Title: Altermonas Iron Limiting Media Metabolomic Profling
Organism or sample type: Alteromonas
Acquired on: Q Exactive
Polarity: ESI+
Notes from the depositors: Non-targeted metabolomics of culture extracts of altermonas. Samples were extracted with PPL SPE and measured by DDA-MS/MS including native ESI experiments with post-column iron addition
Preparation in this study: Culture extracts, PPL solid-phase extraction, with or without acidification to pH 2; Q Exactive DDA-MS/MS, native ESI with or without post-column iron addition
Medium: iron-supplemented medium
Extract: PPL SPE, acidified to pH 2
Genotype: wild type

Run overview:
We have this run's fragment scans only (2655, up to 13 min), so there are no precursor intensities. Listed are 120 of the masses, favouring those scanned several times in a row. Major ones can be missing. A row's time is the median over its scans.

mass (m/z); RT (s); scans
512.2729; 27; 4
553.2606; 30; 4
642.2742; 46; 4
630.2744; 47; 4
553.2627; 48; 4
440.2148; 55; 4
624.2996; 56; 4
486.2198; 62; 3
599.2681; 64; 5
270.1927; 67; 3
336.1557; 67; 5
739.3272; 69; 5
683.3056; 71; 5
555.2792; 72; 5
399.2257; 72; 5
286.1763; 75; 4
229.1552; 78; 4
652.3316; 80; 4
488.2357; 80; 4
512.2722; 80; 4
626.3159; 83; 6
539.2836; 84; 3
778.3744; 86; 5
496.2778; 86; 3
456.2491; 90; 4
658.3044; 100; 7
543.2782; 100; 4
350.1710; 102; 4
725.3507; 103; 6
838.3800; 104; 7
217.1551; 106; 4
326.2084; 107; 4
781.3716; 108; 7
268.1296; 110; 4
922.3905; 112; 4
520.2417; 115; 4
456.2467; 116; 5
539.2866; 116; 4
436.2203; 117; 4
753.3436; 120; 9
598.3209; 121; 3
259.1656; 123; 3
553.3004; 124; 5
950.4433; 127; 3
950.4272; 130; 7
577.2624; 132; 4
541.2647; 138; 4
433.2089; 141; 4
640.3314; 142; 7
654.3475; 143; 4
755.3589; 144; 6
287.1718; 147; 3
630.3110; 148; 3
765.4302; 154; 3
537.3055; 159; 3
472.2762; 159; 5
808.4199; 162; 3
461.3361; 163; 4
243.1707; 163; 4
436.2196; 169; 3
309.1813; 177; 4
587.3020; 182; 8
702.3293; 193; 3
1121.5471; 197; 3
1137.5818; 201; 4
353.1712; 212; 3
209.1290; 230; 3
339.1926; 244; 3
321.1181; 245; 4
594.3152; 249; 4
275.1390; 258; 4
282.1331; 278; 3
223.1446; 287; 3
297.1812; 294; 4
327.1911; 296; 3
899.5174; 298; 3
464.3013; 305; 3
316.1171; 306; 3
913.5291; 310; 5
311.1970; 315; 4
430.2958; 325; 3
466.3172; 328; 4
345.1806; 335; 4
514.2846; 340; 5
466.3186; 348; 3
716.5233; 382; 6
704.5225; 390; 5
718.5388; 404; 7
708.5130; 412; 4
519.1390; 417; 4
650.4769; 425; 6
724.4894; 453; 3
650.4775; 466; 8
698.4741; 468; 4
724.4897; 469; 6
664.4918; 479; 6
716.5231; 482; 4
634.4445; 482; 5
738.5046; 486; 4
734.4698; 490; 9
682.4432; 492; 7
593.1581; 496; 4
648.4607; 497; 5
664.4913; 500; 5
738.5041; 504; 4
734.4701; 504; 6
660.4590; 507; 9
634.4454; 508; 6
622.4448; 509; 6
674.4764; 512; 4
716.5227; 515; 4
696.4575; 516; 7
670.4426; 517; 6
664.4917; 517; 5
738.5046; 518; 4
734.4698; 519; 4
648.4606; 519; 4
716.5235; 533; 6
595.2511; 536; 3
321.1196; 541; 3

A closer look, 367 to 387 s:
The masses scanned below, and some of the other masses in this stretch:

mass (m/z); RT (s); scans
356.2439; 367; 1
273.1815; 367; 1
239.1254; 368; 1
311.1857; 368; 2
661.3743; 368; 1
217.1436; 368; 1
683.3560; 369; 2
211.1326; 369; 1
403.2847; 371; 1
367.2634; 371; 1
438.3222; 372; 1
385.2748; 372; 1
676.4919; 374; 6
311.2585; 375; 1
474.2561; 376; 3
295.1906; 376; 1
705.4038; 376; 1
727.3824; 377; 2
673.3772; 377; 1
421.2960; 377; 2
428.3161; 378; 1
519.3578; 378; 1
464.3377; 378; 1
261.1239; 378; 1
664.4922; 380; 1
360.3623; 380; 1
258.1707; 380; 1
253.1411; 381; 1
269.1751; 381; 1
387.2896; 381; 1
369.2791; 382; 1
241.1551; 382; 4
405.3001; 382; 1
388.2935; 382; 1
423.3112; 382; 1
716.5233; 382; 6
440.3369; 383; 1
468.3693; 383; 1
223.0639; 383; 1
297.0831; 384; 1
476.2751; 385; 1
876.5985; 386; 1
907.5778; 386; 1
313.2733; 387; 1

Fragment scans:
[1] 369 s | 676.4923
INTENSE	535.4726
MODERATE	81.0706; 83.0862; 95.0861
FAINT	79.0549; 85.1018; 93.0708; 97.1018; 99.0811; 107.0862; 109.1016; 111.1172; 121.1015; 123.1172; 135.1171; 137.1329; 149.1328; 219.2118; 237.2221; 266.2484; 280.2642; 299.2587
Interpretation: PE 31:1, C36H70NO8P, [M+H]+; phosphatidylethanolamine by its class-specific fragments. Only the total of carbons and double bonds is known.
Assigned peaks:
81.0706 = C6H9+
83.0862 = C6H11+
85.1018 = C6H13+
95.0861 = C7H11+
97.1018 = C7H13+
109.1016 = C8H13+
121.1015 = C9H13+
123.1172 = C9H15+
135.1171 = C10H15+
535.4726 = C34H63O4+

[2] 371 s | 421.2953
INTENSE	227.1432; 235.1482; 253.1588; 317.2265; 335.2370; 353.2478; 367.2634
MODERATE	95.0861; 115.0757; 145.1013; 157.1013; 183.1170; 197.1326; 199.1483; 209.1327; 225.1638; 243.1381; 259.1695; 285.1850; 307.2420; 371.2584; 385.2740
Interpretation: Tentatively COC(=O)CCC(C)C1CCC2C3C(=O)CC4CC(O)CCC4(C)C3CC(O)C12C or a related isomer (C25H40O5, [M+H]+).
Chance of each structure:
COC(=O)CCC(C)C1CCC2C3C(=O)CC4CC(O)CCC4(C)C3CC(O)C12C as [M+H]+ 0.40
COC(=O)CCC(C)C1CC(O)C2C3C(O)CC4CC(O)CCC4(C)C3CC(O)C12C as [M+H-H2O]+ 0.07
something else 0.53
Assigned peaks:
95.0861 = C7H11+
115.0757 = C6H11O2+
145.1013 = C11H13+
157.1013 = C12H13+
183.1170 = C14H15+
197.1326 = C15H17+
199.1483 = C15H19+
209.1327 = C16H17+
225.1638 = C17H21+
227.1432 = C16H19O+
259.1695 = C17H23O2+
307.2420 = C23H31+
317.2265 = C24H29+
335.2370 = C24H31O+
353.2478 = C24H33O2+
367.2634 = C25H35O2+
371.2584 = C24H35O3+
385.2740 = C25H37O3+

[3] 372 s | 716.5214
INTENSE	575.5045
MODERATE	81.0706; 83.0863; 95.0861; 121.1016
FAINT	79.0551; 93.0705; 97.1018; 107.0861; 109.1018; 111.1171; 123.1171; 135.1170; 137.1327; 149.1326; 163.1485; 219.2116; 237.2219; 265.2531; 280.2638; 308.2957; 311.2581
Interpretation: Fragments are those of a phosphatidylethanolamine. Mass fits PE 34:2, C39H74NO8P, as [M+H]+.
Assigned peaks:
81.0706 = C6H9+
83.0863 = C6H11+
93.0705 = C7H9+
95.0861 = C7H11+
97.1018 = C7H13+
107.0861 = C8H11+
109.1018 = C8H13+
121.1016 = C9H13+
123.1171 = C9H15+
135.1170 = C10H15+
149.1326 = C11H17+
265.2531 = C18H33O+
575.5045 = C37H67O4+

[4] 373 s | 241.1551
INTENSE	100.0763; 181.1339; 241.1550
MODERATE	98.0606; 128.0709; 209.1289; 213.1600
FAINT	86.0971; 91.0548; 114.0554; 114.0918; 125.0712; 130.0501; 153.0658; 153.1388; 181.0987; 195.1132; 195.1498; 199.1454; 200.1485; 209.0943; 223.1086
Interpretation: Ion C12H21N2O3+, likely [M+H]+ of C12H20N2O3; structure open. Class: Carboxylic acids and derivatives.
Chance of each structure for C12H20N2O3 [M+H]+:
Gallaecimonamide B, COC12CCCN1C(=O)C(CC(C)C)NC2=O 0.21
Methylcordysinin A, COC1CCC2C(=O)NC(CC(C)C)C(=O)N12 0.13
something else 0.66
Assigned peaks:
86.0971 = C5H12N+
98.0606 = C5H8NO+
100.0763 = C5H10NO+
114.0918 = C6H12NO+
125.0712 = C6H9N2O+
128.0709 = C6H10NO2+
153.1388 = C9H17N2+
181.1339 = C10H17N2O+
195.1132 = C10H15N2O2+
209.1289 = C11H17N2O2+
213.1600 = C11H21N2O2+
241.1550 = precursor

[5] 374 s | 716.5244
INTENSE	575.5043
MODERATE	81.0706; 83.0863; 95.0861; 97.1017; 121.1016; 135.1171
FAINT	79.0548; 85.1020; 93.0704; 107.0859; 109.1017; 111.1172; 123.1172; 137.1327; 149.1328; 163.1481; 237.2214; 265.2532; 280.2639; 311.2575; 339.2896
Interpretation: Level 3: PE 34:2 | C39H74NO8P | [M+H]+.
Assigned peaks:
81.0706 = C6H9+
83.0863 = C6H11+
93.0704 = C7H9+
95.0861 = C7H11+
97.1017 = C7H13+
107.0859 = C8H11+
109.1017 = C8H13+
111.1172 = C8H15+
121.1016 = C9H13+
123.1172 = C9H15+
135.1171 = C10H15+
149.1328 = C11H17+
237.2214 = C16H29O+
265.2532 = C18H33O+
280.2639 = C18H34NO+
575.5043 = C37H67O4+

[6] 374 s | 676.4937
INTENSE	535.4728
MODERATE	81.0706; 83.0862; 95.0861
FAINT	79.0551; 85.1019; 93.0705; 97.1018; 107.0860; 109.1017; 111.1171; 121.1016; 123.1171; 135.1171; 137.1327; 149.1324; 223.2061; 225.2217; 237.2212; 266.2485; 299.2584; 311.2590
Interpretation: phosphatidylethanolamine; PE 31:1; C36H70NO8P; [M+H]+. Sum composition; the individual chains are not resolved.
Assigned peaks:
81.0706 = C6H9+
83.0862 = C6H11+
85.1019 = C6H13+
95.0861 = C7H11+
97.1018 = C7H13+
109.1017 = C8H13+
121.1016 = C9H13+
123.1171 = C9H15+
135.1171 = C10H15+
535.4728 = C34H63O4+

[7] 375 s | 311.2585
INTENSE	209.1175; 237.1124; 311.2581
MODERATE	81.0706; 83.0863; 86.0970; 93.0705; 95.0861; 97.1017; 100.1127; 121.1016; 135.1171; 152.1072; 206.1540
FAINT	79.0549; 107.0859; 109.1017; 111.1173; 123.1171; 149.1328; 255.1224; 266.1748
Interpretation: Fragments with one fitting formula: 149.1328 C11H17+, 135.1171 C10H15+, 123.1171 C9H15+, 121.1016 C9H13+, 111.1173 C8H15+, 109.1017 C8H13+, 107.0859 C8H11+, 100.1127 C6H14N+, 97.1017 C7H13+, 95.0861 C7H11+, 93.0705 C7H9+, 86.0970 C5H12N+, 83.0863 C6H11+, 81.0706 C6H9+, 79.0549 C6H7+. Commonly read as 86.0970 (leucine or isoleucine immonium), though other structures fit. No formula scored well. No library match.

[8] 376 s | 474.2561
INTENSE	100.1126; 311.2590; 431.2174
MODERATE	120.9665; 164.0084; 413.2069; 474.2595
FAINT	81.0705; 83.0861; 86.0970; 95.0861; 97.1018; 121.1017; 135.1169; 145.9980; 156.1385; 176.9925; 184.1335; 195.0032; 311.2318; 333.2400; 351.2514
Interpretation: Fragments with one fitting formula: 100.1126 C6H14N+, 86.0970 C5H12N+. No formula scored well. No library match.

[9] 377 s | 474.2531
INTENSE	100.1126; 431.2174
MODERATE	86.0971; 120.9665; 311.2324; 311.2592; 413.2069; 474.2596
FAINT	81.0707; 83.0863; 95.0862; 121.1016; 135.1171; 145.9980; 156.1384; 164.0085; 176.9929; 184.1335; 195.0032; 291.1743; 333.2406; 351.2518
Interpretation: Fragments with one fitting formula: 156.1384 C9H18NO+, 100.1126 C6H14N+, 86.0971 C5H12N+. No formula scored well. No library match.

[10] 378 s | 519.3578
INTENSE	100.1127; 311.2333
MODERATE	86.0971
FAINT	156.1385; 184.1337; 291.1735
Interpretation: Fragments with one fitting formula: 156.1385 C9H18NO+, 100.1127 C6H14N+, 86.0971 C5H12N+. Tentative formulas, best first: C33H47N2O3+, score 0.36. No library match.

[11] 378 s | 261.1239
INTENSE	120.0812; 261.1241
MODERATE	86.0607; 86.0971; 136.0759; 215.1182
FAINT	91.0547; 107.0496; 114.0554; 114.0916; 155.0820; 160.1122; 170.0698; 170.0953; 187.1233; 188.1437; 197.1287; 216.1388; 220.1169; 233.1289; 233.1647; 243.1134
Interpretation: Composition C14H17N2O3+; not identified further. Class: Carboxylic acids and derivatives.
Assigned peaks:
86.0607 = C4H8NO+
86.0971 = C5H12N+
107.0496 = C7H7O+
114.0554 = C5H8NO2+
120.0812 = C8H10N+
136.0759 = C8H10NO+
187.1233 = C12H15N2+
215.1182 = C13H15N2O+
233.1289 = C13H17N2O2+
243.1134 = C14H15N2O2+
261.1241 = precursor

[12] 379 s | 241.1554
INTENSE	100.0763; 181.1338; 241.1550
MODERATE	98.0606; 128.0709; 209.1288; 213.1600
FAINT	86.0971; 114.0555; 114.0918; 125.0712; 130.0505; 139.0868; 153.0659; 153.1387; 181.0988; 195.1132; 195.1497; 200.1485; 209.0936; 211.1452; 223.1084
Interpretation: Ion C12H21N2O3+, likely [M+H]+ of C12H20N2O3; structure open.
Chance of each structure for C12H20N2O3 [M+H]+:
Gallaecimonamide B, COC12CCCN1C(=O)C(CC(C)C)NC2=O 0.21
Methylcordysinin A, COC1CCC2C(=O)NC(CC(C)C)C(=O)N12 0.13
something else 0.66
Assigned peaks:
86.0971 = C5H12N+
98.0606 = C5H8NO+
100.0763 = C5H10NO+
114.0918 = C6H12NO+
125.0712 = C6H9N2O+
128.0709 = C6H10NO2+
181.1338 = C10H17N2O+
195.1132 = C10H15N2O2+
209.1288 = C11H17N2O2+
213.1600 = C11H21N2O2+
241.1550 = precursor

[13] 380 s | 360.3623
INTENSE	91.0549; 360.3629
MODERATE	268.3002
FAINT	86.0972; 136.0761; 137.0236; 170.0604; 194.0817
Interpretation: Tentatively Cetalkonium, CCCCCCCCCCCCCCCC[N+](C)(C)Cc1ccccc1 or a related isomer (C25H46N, [M]+). Class: Benzene and substituted derivatives.
Assigned peaks:
91.0549 = C7H7+
268.3002 = C18H38N+
360.3629 = precursor

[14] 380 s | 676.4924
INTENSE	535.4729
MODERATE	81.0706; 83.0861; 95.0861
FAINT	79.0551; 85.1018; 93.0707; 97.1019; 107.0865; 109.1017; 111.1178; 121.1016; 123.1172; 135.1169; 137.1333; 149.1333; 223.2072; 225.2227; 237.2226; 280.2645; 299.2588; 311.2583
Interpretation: Lipid: PE 31:1 (C36H70NO8P, [M+H]+).
Assigned peaks:
81.0706 = C6H9+
83.0861 = C6H11+
85.1018 = C6H13+
95.0861 = C7H11+
97.1019 = C7H13+
109.1017 = C8H13+
121.1016 = C9H13+
123.1172 = C9H15+
135.1169 = C10H15+
535.4729 = C34H63O4+

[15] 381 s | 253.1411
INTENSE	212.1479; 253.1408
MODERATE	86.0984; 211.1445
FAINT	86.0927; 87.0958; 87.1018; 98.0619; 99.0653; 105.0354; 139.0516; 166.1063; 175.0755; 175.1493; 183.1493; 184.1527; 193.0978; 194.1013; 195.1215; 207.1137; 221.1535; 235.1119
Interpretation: Best ion formula, uncertain: C12H22NaO4+. The call may need more than this one scan. Some main peaks are unassigned, so the spectrum may be mixed.

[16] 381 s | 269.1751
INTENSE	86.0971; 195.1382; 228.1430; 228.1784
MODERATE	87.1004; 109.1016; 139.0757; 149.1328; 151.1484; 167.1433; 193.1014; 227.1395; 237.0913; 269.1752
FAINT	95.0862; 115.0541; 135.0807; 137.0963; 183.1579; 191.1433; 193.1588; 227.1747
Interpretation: Fragments with one fitting formula: 167.1433 C11H19O+, 151.1484 C11H19+, 149.1328 C11H17+, 137.0963 C9H13O+, 135.0807 C9H11O+, 109.1016 C8H13+, 95.0862 C7H11+, 86.0971 C5H12N+. Commonly read as 86.0971 (leucine or isoleucine immonium), though other structures fit. No formula scored well. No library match.

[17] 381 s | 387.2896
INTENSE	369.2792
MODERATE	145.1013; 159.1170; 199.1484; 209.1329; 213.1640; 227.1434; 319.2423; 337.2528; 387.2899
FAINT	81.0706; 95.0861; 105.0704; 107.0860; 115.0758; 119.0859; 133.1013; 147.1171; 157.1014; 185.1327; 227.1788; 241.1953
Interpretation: Composition C25H39O3+; not identified further.
Assigned peaks:
81.0706 = C6H9+
95.0861 = C7H11+
105.0704 = C8H9+
107.0860 = C8H11+
115.0758 = C6H11O2+
119.0859 = C9H11+
133.1013 = C10H13+
145.1013 = C11H13+
147.1171 = C11H15+
157.1014 = C12H13+
159.1170 = C12H15+
185.1327 = C14H17+
199.1484 = C15H19+
209.1329 = C16H17+
213.1640 = C16H21+
227.1434 = C16H19O+
241.1953 = C18H25+
319.2423 = C24H31+
337.2528 = C24H33O+
369.2792 = C25H37O2+
387.2899 = precursor

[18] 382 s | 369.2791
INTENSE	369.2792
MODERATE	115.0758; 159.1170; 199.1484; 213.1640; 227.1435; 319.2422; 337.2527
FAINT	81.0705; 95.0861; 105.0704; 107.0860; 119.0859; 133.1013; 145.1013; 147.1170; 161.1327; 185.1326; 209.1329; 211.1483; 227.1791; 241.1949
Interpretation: Composition C25H37O2+; not identified further.
Assigned peaks:
81.0705 = C6H9+
95.0861 = C7H11+
105.0704 = C8H9+
107.0860 = C8H11+
115.0758 = C6H11O2+
119.0859 = C9H11+
133.1013 = C10H13+
145.1013 = C11H13+
147.1170 = C11H15+
159.1170 = C12H15+
161.1327 = C12H17+
185.1326 = C14H17+
199.1484 = C15H19+
209.1329 = C16H17+
211.1483 = C16H19+
213.1640 = C16H21+
227.1435 = C16H19O+
227.1791 = C17H23+
241.1949 = C18H25+
319.2422 = C24H31+
337.2527 = C24H33O+
369.2792 = precursor

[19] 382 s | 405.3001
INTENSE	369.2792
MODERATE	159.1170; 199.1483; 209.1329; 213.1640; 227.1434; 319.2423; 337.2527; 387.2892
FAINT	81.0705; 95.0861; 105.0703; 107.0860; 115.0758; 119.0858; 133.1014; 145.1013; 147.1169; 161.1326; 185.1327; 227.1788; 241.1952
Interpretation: Composition C25H41O4+; not identified further.
Assigned peaks:
81.0705 = C6H9+
95.0861 = C7H11+
105.0703 = C8H9+
107.0860 = C8H11+
115.0758 = C6H11O2+
119.0858 = C9H11+
133.1014 = C10H13+
145.1013 = C11H13+
147.1169 = C11H15+
159.1170 = C12H15+
161.1326 = C12H17+
185.1327 = C14H17+
199.1483 = C15H19+
209.1329 = C16H17+
213.1640 = C16H21+
241.1952 = C18H25+
319.2423 = C24H31+
337.2527 = C24H33O+
369.2792 = C25H37O2+
387.2892 = C25H39O3+

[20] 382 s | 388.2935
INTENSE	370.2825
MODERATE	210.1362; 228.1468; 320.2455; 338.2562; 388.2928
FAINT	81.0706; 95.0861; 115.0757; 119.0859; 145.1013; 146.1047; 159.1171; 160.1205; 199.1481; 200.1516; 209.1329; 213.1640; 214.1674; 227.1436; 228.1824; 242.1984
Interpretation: Composition C25H39O3+; not identified further. The selected precursor is its M+1 isotope peak.

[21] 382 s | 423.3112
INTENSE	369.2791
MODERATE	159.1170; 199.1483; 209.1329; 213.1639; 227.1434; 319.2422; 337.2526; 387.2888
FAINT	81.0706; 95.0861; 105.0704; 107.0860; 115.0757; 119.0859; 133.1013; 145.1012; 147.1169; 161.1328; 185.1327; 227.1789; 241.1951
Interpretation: Putatively Cholic Acid, Methyl Ester (C25H42O5, [M+H]+): COC(=O)CCC(C)C1CCC2C3C(O)CC4CC(O)CCC4(C)C3CC(O)C12C Stereochemistry is not determined.
Assigned peaks:
95.0861 = C7H11+
105.0704 = C8H9+
107.0860 = C8H11+
115.0757 = C6H11O2+ from *C(C)CCC(=O)OC
119.0859 = C9H11+
133.1013 = C10H13+
145.1012 = C11H13+
147.1169 = C11H15+
159.1170 = C12H15+
161.1328 = C12H17+
185.1327 = C14H17+
199.1483 = C15H19+
209.1329 = C16H17+
213.1639 = C16H21+
227.1434 = C16H19O+
227.1789 = C17H23+
319.2422 = C24H31+
337.2526 = C24H33O+
369.2791 = C25H37O2+
387.2888 = C25H39O3+

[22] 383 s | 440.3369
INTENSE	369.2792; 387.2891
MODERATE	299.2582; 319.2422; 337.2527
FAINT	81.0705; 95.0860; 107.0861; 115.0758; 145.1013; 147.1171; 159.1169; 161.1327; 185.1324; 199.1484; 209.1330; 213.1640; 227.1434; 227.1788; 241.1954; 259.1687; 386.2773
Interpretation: Comes out with scan 21, and together they fit one molecule, C25H42O5, as [M+H]+ there and [M+NH4]+ here. C25H42O5, [M+NH4]+: Cholic Acid, Methyl Ester or an isomer (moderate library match). C1CC(C(C)CCC(=O)OC)C2(C)C(O)CC3C(C(O)CC4CC(O)CCC43C)C12.
Assigned peaks:
115.0758 = C6H11O2+
159.1169 = C12H15+
199.1484 = C15H19+
209.1330 = C16H17+
213.1640 = C16H21+
241.1954 = C18H25+
337.2527 = C24H33O+
369.2792 = C25H37O2+
387.2891 = C25H39O3+

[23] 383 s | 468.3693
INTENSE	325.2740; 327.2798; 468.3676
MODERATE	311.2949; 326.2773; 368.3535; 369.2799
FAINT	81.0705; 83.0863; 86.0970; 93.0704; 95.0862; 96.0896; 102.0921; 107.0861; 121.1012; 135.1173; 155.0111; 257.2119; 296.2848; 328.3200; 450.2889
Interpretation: Fragments with one fitting formula: 102.0921 C5H12NO+, 95.0862 C7H11+, 86.0970 C5H12N+, 83.0863 C6H11+, 81.0705 C6H9+. No formula scored well. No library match.

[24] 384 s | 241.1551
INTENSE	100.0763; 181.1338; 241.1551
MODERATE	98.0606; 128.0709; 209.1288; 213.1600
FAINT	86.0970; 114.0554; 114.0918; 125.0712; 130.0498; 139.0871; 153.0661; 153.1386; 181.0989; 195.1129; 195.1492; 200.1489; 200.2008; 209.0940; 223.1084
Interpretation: Ion C12H21N2O3+, likely [M+H]+ of C12H20N2O3; structure open.
Chance of each structure for C12H20N2O3 [M+H]+:
Gallaecimonamide B, COC12CCCN1C(=O)C(CC(C)C)NC2=O 0.21
Methylcordysinin A, COC1CCC2C(=O)NC(CC(C)C)C(=O)N12 0.13
something else 0.66
Assigned peaks:
86.0970 = C5H12N+
98.0606 = C5H8NO+
100.0763 = C5H10NO+
114.0918 = C6H12NO+
125.0712 = C6H9N2O+
128.0709 = C6H10NO2+
181.1338 = C10H17N2O+
195.1129 = C10H15N2O2+
209.1288 = C11H17N2O2+
213.1600 = C11H21N2O2+
241.1551 = precursor

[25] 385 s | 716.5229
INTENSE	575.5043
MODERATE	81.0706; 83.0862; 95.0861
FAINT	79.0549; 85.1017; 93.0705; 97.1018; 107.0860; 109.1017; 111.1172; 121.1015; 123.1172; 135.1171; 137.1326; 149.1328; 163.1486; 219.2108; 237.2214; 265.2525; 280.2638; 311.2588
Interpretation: Level 3: PE 34:2 | C39H74NO8P | [M+H]+. Sum composition; the individual chains are not resolved.
Assigned peaks:
81.0706 = C6H9+
83.0862 = C6H11+
93.0705 = C7H9+
95.0861 = C7H11+
97.1018 = C7H13+
107.0860 = C8H11+
109.1017 = C8H13+
121.1015 = C9H13+
123.1172 = C9H15+
135.1171 = C10H15+
265.2525 = C18H33O+
280.2638 = C18H34NO+
575.5043 = C37H67O4+

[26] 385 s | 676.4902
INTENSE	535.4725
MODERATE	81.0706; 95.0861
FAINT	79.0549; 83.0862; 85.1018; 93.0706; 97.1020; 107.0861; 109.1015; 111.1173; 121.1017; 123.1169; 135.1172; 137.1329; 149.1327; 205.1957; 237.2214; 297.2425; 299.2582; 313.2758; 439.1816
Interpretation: phosphatidylethanolamine; PE 31:1; C36H70NO8P; [M+H]+.
Assigned peaks:
81.0706 = C6H9+
83.0862 = C6H11+
95.0861 = C7H11+
97.1020 = C7H13+
109.1015 = C8H13+
121.1017 = C9H13+
123.1169 = C9H15+
135.1172 = C10H15+
535.4725 = C34H63O4+

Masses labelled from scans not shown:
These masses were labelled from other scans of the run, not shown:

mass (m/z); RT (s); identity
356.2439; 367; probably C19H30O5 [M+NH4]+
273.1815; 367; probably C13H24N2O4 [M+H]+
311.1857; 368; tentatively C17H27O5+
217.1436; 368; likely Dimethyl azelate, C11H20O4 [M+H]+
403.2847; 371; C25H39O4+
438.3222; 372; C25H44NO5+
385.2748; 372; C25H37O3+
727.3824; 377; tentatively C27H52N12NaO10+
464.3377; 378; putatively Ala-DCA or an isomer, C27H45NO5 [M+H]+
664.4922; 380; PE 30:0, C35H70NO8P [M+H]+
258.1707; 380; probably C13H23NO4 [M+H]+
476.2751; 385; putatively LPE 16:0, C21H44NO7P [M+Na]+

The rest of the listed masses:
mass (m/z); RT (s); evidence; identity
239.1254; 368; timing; probably [M+Na]+ of the molecule that gives 217.1436 (likely Dimethyl azelate)
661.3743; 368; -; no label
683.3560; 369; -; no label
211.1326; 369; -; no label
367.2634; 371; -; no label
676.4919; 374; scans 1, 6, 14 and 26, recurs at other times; PE 31:1, C36H70NO8P [M+H]+ (perhaps background, or a peak's tail)
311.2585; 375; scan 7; no label
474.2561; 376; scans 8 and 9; no label
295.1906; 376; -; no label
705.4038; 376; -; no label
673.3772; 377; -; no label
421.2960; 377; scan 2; tentatively COC(=O)CCC(C)C1CCC2C3C(=O)CC4CC(O)CCC4(C)C3CC(O)C12C or an isomer, C25H40O5 [M+H]+
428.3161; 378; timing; probably [M+H-2H2O]+ of the molecule that gives 464.3377 (putatively Ala-DCA or an isomer)
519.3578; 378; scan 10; no label
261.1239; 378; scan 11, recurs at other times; C14H17N2O3+ (perhaps background, or a peak's tail)
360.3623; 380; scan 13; tentatively Cetalkonium or an isomer, C25H46N [M]+, usually a lab contaminant
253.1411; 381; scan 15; tentatively C12H22NaO4+ (the spectrum may be mixed)
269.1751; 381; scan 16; no label
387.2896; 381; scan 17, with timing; probably [M+H-2H2O]+ of the molecule that gives 423.3112 (putatively Cholic Acid, Methyl Ester)
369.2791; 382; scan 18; C25H37O2+
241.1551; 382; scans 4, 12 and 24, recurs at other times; probably C12H20N2O3 [M+H]+ (perhaps background, or a peak's tail)
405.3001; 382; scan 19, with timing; probably [M+H-H2O]+ of the molecule that gives 423.3112 (putatively Cholic Acid, Methyl Ester)
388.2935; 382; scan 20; perhaps an isotope peak of C25H39O3+
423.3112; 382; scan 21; putatively Cholic Acid, Methyl Ester, C25H42O5 [M+H]+
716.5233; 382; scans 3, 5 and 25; PE 34:2, C39H74NO8P [M+H]+
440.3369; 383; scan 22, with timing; probably [M+NH4]+ of the molecule that gives 423.3112 (putatively Cholic Acid, Methyl Ester)
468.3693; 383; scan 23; no label
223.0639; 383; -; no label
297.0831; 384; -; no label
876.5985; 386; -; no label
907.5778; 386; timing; probably [2M+H]+ of the molecule that gives 476.2751 (putatively LPE 16:0)
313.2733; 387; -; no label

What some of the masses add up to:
- At 368 s, 2 masses probably come from one molecule, likely Dimethyl azelate (C11H20O4): 217.1436 [M+H]+ and 239.1254 [M+Na]+.
- At 378 s, 2 masses probably come from one molecule, putatively Ala-DCA or an isomer (C27H45NO5): 464.3377 [M+H]+ and 428.3161 [M+H-2H2O]+.
- At 382 s, 4 masses probably come from one molecule, putatively Cholic Acid, Methyl Ester (C25H42O5): 423.3112 [M+H]+, 440.3369 [M+NH4]+, 405.3001 [M+H-H2O]+ and 387.2896 [M+H-2H2O]+.
- At 385 s, 2 masses probably come from one molecule, putatively LPE 16:0 (C21H44NO7P): 476.2751 [M+Na]+ and 907.5778 [2M+H]+.